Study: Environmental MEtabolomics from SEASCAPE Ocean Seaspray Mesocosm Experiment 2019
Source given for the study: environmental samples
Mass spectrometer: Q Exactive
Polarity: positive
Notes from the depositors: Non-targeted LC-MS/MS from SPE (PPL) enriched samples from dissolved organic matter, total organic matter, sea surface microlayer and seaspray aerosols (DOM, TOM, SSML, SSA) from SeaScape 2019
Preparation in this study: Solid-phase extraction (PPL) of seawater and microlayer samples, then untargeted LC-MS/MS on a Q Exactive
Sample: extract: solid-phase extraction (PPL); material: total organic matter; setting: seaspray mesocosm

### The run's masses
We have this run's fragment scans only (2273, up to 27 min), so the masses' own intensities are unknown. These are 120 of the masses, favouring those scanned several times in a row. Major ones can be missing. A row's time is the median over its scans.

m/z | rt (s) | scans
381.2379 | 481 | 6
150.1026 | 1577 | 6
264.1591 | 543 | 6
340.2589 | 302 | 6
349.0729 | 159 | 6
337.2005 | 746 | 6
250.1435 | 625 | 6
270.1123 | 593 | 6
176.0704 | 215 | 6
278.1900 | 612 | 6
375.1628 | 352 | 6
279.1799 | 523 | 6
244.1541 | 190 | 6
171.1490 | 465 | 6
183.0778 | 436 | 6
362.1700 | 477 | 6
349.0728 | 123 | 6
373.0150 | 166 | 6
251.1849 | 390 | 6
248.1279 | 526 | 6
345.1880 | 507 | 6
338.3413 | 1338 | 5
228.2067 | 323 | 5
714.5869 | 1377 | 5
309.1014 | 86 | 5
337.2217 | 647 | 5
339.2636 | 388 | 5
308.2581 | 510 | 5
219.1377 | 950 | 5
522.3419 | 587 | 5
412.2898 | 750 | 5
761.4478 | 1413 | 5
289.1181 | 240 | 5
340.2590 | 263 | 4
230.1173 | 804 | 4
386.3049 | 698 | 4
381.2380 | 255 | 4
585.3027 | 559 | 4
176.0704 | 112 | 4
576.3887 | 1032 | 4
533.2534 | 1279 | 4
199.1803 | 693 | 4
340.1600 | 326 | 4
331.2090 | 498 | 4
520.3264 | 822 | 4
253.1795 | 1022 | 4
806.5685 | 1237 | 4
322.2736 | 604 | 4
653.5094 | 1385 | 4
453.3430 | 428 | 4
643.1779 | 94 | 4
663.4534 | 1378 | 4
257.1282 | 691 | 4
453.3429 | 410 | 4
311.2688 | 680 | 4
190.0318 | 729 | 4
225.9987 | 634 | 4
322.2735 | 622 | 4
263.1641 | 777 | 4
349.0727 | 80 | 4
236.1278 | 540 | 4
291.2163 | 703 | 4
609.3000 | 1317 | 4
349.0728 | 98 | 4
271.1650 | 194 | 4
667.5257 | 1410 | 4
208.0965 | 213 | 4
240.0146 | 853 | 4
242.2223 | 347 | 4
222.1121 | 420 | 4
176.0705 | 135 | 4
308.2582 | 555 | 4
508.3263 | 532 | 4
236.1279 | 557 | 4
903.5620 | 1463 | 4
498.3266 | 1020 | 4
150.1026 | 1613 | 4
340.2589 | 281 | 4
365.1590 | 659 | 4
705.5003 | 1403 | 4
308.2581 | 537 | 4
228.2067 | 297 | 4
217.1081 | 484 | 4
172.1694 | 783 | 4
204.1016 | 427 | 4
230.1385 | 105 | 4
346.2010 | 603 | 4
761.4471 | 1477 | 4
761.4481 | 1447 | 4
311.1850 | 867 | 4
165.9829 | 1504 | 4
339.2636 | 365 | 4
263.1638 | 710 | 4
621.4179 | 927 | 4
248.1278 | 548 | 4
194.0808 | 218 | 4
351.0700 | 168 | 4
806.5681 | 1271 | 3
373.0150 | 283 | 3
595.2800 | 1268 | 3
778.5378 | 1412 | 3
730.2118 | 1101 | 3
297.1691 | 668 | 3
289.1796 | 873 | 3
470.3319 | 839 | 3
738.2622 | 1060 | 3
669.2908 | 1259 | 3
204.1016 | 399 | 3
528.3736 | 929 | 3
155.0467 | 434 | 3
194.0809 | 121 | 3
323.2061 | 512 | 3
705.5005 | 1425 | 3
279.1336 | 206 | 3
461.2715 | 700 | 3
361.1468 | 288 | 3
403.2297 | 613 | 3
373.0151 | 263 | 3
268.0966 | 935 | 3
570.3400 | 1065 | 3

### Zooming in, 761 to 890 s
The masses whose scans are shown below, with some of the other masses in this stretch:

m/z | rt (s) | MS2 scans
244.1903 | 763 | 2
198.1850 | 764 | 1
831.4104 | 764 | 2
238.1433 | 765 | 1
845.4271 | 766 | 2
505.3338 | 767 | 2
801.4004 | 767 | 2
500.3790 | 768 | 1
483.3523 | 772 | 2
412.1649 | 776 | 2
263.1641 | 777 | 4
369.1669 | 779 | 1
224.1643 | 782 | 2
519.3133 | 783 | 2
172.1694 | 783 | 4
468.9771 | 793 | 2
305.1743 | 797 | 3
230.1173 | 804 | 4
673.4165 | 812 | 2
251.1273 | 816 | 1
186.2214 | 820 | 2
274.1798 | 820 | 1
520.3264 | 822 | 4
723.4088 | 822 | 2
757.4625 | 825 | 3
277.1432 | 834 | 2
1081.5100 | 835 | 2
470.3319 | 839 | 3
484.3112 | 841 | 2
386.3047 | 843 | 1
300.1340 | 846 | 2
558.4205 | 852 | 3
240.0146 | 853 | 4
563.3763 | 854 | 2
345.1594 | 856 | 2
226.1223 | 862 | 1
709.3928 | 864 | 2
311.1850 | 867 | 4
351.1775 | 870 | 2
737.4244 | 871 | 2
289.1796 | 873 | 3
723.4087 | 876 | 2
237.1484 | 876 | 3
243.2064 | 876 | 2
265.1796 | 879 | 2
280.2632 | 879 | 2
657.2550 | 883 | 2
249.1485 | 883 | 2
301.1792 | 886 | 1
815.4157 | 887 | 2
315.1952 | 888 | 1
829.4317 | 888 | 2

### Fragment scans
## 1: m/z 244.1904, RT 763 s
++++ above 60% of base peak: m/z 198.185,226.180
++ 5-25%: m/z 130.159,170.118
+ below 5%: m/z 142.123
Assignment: Tentatively 5-(dibutylamino)-5-oxopentanoic acid, CCCCN(CCCC)C(=O)CCCC(=O)O (C13H25NO3, [M+H]+).
Peak assignments: 226.180: C13H24NO2+; 198.185: C12H24NO+; 170.118: C9H16NO2+; 130.159: C8H20N+
Structure candidates for C13H25NO3 [M+H]+, most likely first: 5-(dibutylamino)-5-oxopentanoic acid, CCCCN(CCCC)C(=O)CCCC(=O)O: 52%; 5-[bis(2-methylpropyl)amino]-5-oxopentanoic acid, CC(C)CN(CC(C)C)C(=O)CCCC(=O)O: 5%; none of these: 43%

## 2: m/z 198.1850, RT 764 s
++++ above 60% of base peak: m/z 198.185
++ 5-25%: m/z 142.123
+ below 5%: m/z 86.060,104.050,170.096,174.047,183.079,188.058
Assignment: The ion is C12H24NO+. Possibly formed in the source.
Peak assignments: 198.185: C12H24NO+ precursor; 142.123: C8H16NO+; 86.060: C4H8NO+

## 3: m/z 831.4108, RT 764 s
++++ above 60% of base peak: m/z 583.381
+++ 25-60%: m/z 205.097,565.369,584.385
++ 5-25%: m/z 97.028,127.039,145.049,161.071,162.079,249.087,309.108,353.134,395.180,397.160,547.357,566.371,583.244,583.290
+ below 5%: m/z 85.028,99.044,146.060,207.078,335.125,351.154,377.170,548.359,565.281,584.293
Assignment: Fragments with one fitting formula: 145.049 C6H9O4+, 127.039 C6H7O3+, 97.028 C5H5O2+. Formula: undetermined. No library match.

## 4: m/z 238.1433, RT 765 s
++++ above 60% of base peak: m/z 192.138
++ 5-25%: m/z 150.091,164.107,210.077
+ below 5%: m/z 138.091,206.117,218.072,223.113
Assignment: Ion C13H20NO3+, likely [M+H]+ of C13H19NO3; structure open.
Peak assignments: 206.117: C12H16NO2+; 192.138: C12H18NO+; 164.107: C10H14NO+; 150.091: C9H12NO+

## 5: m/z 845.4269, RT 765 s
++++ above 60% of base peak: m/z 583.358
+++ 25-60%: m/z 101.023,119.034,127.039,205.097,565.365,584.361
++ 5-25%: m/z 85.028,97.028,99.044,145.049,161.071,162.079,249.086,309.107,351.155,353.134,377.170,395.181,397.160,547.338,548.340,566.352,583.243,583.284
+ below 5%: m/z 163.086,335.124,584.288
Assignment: Fragments with one fitting formula: 145.049 C6H9O4+, 127.039 C6H7O3+, 119.034 C4H7O4+, 101.023 C4H5O3+, 99.044 C5H7O2+, 97.028 C5H5O2+, 85.028 C4H5O2+. Formula: undetermined. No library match.

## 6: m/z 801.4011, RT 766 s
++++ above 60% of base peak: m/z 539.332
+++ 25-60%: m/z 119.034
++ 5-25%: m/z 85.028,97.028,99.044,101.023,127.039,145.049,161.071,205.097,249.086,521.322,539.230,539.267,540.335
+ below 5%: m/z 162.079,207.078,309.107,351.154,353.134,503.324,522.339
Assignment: Fragments with one fitting formula: 145.049 C6H9O4+, 127.039 C6H7O3+, 119.034 C4H7O4+, 101.023 C4H5O3+, 99.044 C5H7O2+, 97.028 C5H5O2+, 85.028 C4H5O2+. Formula: undetermined. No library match.

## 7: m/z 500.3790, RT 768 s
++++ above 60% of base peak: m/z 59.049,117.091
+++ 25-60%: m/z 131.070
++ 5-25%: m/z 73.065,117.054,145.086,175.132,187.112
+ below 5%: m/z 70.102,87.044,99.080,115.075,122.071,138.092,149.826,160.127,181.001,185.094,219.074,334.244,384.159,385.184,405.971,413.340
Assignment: Likely PPG (8), CC(O)COC(C)COC(C)COC(C)COC(C)COC(C)COC(C)COC(C)CO (C24H50O9, [M+NH4]+). Likely class: Organooxygen compounds.
Peak assignments: 187.112: C13H15O+; 175.132: C9H19O3+; 145.086: C7H13O3+; 131.070: C6H11O3+; 117.091: C6H13O2+; 117.054: C5H9O3+; 73.065: C4H9O+; 59.049: C3H7O+
Structure candidates for C24H50O9 [M+NH4]+, most likely first: PPG (8), CC(O)COC(C)COC(C)COC(C)COC(C)COC(C)COC(C)COC(C)CO: 74%; CC(O)COCC(C)OC(C)(C)OC(C)COCC(C)OC(C)(C)OC(C)COCC(C)O: 5%; none of these: 21%

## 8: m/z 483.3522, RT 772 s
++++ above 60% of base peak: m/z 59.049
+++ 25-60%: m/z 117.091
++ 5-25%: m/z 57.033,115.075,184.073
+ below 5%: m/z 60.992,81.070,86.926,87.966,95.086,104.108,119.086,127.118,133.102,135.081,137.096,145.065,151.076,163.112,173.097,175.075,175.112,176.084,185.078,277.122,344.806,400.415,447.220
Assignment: Elutes with scan 7, and the two masses fit one molecule, C24H50O9, as [M+NH4]+ there and [M+H]+ here. Likely PPG (8), CC(O)COC(C)COC(C)COC(C)COC(C)COC(C)COC(C)COC(C)CO (C24H50O9, [M+H]+).
Peak assignments: 163.112: C11H15O+; 117.091: C6H13O2+; 115.075: C6H11O2+; 59.049: C3H7O+; 57.033: C3H5O+
Structure candidates for C24H50O9 [M+H]+, most likely first: PPG (8), CC(O)COC(C)COC(C)COC(C)COC(C)COC(C)COC(C)COC(C)CO: 81%; none of these: 19%

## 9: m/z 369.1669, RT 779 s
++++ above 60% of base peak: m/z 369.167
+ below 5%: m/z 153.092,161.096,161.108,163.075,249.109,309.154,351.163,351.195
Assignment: Tentative composition C20H26NaO5+.
Peak assignments: 369.167: C20H26NaO5+ precursor; 249.109: C12H18NaO4+; 163.075: C10H11O2+; 161.096: C11H13O+; 153.092: C9H13O2+

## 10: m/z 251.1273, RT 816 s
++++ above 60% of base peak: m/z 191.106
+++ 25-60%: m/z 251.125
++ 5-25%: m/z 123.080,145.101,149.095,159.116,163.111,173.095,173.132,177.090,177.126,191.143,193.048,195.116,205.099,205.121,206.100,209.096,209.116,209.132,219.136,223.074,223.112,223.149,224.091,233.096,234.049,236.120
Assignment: The ion is C14H19O4+.
Peak assignments: 251.125: C14H19O4+ precursor; 205.121: C13H17O2+; 191.106: C12H15O2+; 177.126: C12H17O+; 177.090: C11H13O2+; 173.132: C13H17+; 173.095: C12H13O+; 163.111: C11H15O+; 159.116: C12H15+; 149.095: C10H13O+; 145.101: C11H13+; 123.080: C8H11O+

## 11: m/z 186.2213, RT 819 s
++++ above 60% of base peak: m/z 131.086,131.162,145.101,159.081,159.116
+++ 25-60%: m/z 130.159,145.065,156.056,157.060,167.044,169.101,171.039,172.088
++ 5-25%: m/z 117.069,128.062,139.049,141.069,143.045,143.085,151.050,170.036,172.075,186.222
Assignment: The ion is C12H28N+. A better scan would help confirm this. Much of the strong signal is not assigned to this ion.

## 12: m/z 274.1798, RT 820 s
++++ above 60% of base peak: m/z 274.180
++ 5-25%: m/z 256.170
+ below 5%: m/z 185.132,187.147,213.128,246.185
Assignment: The ion is C17H24NO2+.
Peak assignments: 274.180: C17H24NO2+ precursor; 256.170: C17H22NO+; 246.185: C16H24NO+; 213.128: C15H17O+; 185.132: C14H17+
Structure candidates for C17H23NO2 [M+H]+, most likely first: C=C1CCCC2(C)C=C3C(=C(C)C(=O)N3CCO)CC12: 25%; none of these: 75%

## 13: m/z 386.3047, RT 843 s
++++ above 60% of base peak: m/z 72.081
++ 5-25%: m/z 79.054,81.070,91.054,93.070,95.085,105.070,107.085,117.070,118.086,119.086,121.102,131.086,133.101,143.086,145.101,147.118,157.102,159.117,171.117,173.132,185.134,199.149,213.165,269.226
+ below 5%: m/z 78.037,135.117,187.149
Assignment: The ion is C25H40NO2+.
Peak assignments: 269.226: C20H29+; 187.149: C14H19+; 173.132: C13H17+; 171.117: C13H15+; 159.117: C12H15+; 157.102: C12H13+; 147.118: C11H15+; 145.101: C11H13+; 143.086: C11H11+; 135.117: C10H15+; 133.101: C10H13+; 131.086: C10H11+; 121.102: C9H13+; 119.086: C9H11+; 118.086: C5H12NO2+; 117.070: C9H9+; 107.085: C8H11+; 105.070: C8H9+; 95.085: C7H11+; 93.070: C7H9+; 91.054: C7H7+; 81.070: C6H9+; 79.054: C6H7+; 72.081: C4H10N+

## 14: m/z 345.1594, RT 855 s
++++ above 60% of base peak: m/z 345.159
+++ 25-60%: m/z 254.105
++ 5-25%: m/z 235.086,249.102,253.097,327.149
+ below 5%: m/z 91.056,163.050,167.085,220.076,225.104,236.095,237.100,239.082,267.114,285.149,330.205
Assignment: Ion C22H21N2O2+, likely [M+H]+ of C22H20N2O2; structure open.
Peak assignments: 345.159: C22H21N2O2+ precursor; 327.149: C22H19N2O+; 254.105: C15H14N2O2+•; 253.097: C15H13N2O2+; 249.102: C16H13N2O+; 239.082: C14H11N2O2+; 235.086: C15H11N2O+

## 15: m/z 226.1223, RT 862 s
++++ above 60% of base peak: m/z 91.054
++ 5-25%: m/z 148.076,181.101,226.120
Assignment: The ion is C15H16NO+.
Peak assignments: 226.120: C15H16NO+ precursor; 181.101: C14H13+; 148.076: C9H10NO+; 91.054: C7H7+

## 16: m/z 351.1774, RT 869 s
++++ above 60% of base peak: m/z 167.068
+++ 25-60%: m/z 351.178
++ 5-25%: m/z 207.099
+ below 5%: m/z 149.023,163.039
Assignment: Ion C17H28NaO6+, likely [M+Na]+ of C17H28O6; structure open.
Peak assignments: 351.178: C17H28NaO6+ precursor; 207.099: C10H16NaO3+; 167.068: C7H12NaO3+

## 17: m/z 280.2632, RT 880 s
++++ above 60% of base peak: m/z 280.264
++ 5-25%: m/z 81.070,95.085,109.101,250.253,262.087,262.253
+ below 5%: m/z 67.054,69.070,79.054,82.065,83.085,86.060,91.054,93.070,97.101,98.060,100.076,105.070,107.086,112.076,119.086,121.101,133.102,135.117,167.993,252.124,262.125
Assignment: The ion is C18H34NO+.
Peak assignments: 280.264: C18H34NO+ precursor; 262.253: C18H32N+; 250.253: C17H32N+; 135.117: C10H15+; 133.102: C10H13+; 121.101: C9H13+; 119.086: C9H11+; 112.076: C6H10NO+; 109.101: C8H13+; 107.086: C8H11+; 105.070: C8H9+; 100.076: C5H10NO+; 98.060: C5H8NO+; 97.101: C7H13+; 95.085: C7H11+; 93.070: C7H9+; 91.054: C7H7+; 86.060: C4H8NO+; 83.085: C6H11+; 82.065: C5H8N+; 81.070: C6H9+; 79.054: C6H7+; 69.070: C5H9+; 67.054: C5H7+

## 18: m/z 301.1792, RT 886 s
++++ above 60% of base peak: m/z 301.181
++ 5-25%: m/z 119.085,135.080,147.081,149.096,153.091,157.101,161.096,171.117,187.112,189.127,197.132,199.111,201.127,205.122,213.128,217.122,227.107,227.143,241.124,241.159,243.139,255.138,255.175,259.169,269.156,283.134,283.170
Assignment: The ion is C19H25O3+.
Peak assignments: 301.181: C19H25O3+ precursor; 259.169: C17H23O2+; 255.175: C18H23O+; 255.138: C17H19O2+; 243.139: C16H19O2+; 241.159: C17H21O+; 227.143: C16H19O+; 227.107: C15H15O2+; 217.122: C14H17O2+; 213.128: C15H17O+; 205.122: C13H17O2+; 201.127: C14H17O+; 199.111: C14H15O+; 197.132: C15H17+; 189.127: C13H17O+; 187.112: C13H15O+; 171.117: C13H15+; 161.096: C11H13O+; 157.101: C12H13+; 153.091: C9H13O2+; 149.096: C10H13O+; 147.081: C10H11O+; 135.080: C9H11O+; 119.085: C9H11+
Structure candidates for C19H24O3 [M+H]+, most likely first: adrenosterone, CC12CC(=O)C3C(CCC4=CC(=O)CCC43C)C1CCC2=O: 10%; CC(C=CC1=C(C)C(=O)CC1(C)C)=CC=CC(C)=CC(=O)O (in silico): 4%; none of these: 86%

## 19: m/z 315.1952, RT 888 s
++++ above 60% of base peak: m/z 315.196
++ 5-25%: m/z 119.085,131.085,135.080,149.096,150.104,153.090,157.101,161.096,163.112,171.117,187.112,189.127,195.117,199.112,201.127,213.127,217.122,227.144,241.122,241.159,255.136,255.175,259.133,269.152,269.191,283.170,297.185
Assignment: The ion is C20H27O3+.
Peak assignments: 315.196: C20H27O3+ precursor; 297.185: C20H25O2+; 283.170: C19H23O2+; 269.191: C19H25O+; 269.152: C18H21O2+; 259.133: C16H19O3+; 255.175: C18H23O+; 241.159: C17H21O+; 241.122: C16H17O2+; 217.122: C14H17O2+; 213.127: C15H17O+; 201.127: C14H17O+; 199.112: C14H15O+; 195.117: C15H15+; 189.127: C13H17O+; 187.112: C13H15O+; 171.117: C13H15+; 163.112: C11H15O+; 161.096: C11H13O+; 157.101: C12H13+; 153.090: C9H13O2+; 150.104: C10H14O+•; 149.096: C10H13O+; 135.080: C9H11O+; 131.085: C10H11+; 119.085: C9H11+

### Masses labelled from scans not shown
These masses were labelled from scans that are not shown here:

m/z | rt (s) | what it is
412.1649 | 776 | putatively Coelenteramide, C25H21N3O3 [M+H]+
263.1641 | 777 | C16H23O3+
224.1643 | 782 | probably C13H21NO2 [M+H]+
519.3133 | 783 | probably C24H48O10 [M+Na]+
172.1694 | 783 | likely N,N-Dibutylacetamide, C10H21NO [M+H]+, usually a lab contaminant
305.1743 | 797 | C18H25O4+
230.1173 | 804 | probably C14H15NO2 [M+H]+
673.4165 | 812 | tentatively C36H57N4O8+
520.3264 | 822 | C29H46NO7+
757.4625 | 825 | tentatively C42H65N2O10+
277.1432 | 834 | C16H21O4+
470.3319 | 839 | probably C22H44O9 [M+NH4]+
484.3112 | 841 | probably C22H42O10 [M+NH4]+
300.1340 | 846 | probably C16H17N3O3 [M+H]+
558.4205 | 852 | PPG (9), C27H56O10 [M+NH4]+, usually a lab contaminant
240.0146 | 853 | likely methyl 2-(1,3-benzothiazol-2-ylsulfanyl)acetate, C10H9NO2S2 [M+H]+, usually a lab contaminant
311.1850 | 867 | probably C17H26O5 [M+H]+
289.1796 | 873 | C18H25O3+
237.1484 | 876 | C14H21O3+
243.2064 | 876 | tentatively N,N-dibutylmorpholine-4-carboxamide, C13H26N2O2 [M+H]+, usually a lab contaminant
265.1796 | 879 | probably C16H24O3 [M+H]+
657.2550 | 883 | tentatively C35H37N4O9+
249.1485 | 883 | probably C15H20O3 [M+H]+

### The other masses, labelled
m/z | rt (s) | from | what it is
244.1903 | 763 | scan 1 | tentatively 5-(dibutylamino)-5-oxopentanoic acid, C13H25NO3 [M+H]+
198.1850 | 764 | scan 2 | C12H24NO+
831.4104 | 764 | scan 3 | unassigned
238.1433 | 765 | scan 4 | probably C13H19NO3 [M+H]+
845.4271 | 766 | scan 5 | unassigned
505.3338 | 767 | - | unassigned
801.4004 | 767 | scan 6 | unassigned
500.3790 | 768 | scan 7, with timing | probably [M+NH4]+ of the molecule that gives 483.3523 (likely PPG (8)), usually a lab contaminant
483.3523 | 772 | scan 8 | likely PPG (8), C24H50O9 [M+H]+, usually a lab contaminant
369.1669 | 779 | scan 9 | tentatively C20H26NaO5+
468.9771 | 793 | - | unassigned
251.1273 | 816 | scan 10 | C14H19O4+
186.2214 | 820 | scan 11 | probably C12H28N+ (the spectrum may be mixed)
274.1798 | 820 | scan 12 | C17H24NO2+
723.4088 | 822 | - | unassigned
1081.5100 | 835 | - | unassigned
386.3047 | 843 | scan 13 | C25H40NO2+
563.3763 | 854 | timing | probably [M+Na]+ of the molecule that gives 558.4205 (PPG (9)), usually a lab contaminant
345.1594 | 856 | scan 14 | probably C22H20N2O2 [M+H]+
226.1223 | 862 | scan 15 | C15H16NO+
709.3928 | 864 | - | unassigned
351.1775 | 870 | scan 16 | probably C17H28O6 [M+Na]+
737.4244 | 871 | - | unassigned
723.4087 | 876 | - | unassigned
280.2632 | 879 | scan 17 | C18H34NO+
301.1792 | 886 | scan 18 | C19H25O3+
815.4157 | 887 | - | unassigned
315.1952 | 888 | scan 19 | C20H27O3+
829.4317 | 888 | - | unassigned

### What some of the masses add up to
- At 772 s, 2 masses probably come from one molecule, likely PPG (8) (C24H50O9), usually a lab contaminant: 483.3523 [M+H]+ and 500.3790 [M+NH4]+.
- At 852 s, 2 masses probably come from one molecule, PPG (9) (C27H56O10), usually a lab contaminant: 558.4205 [M+NH4]+ and 563.3763 [M+Na]+.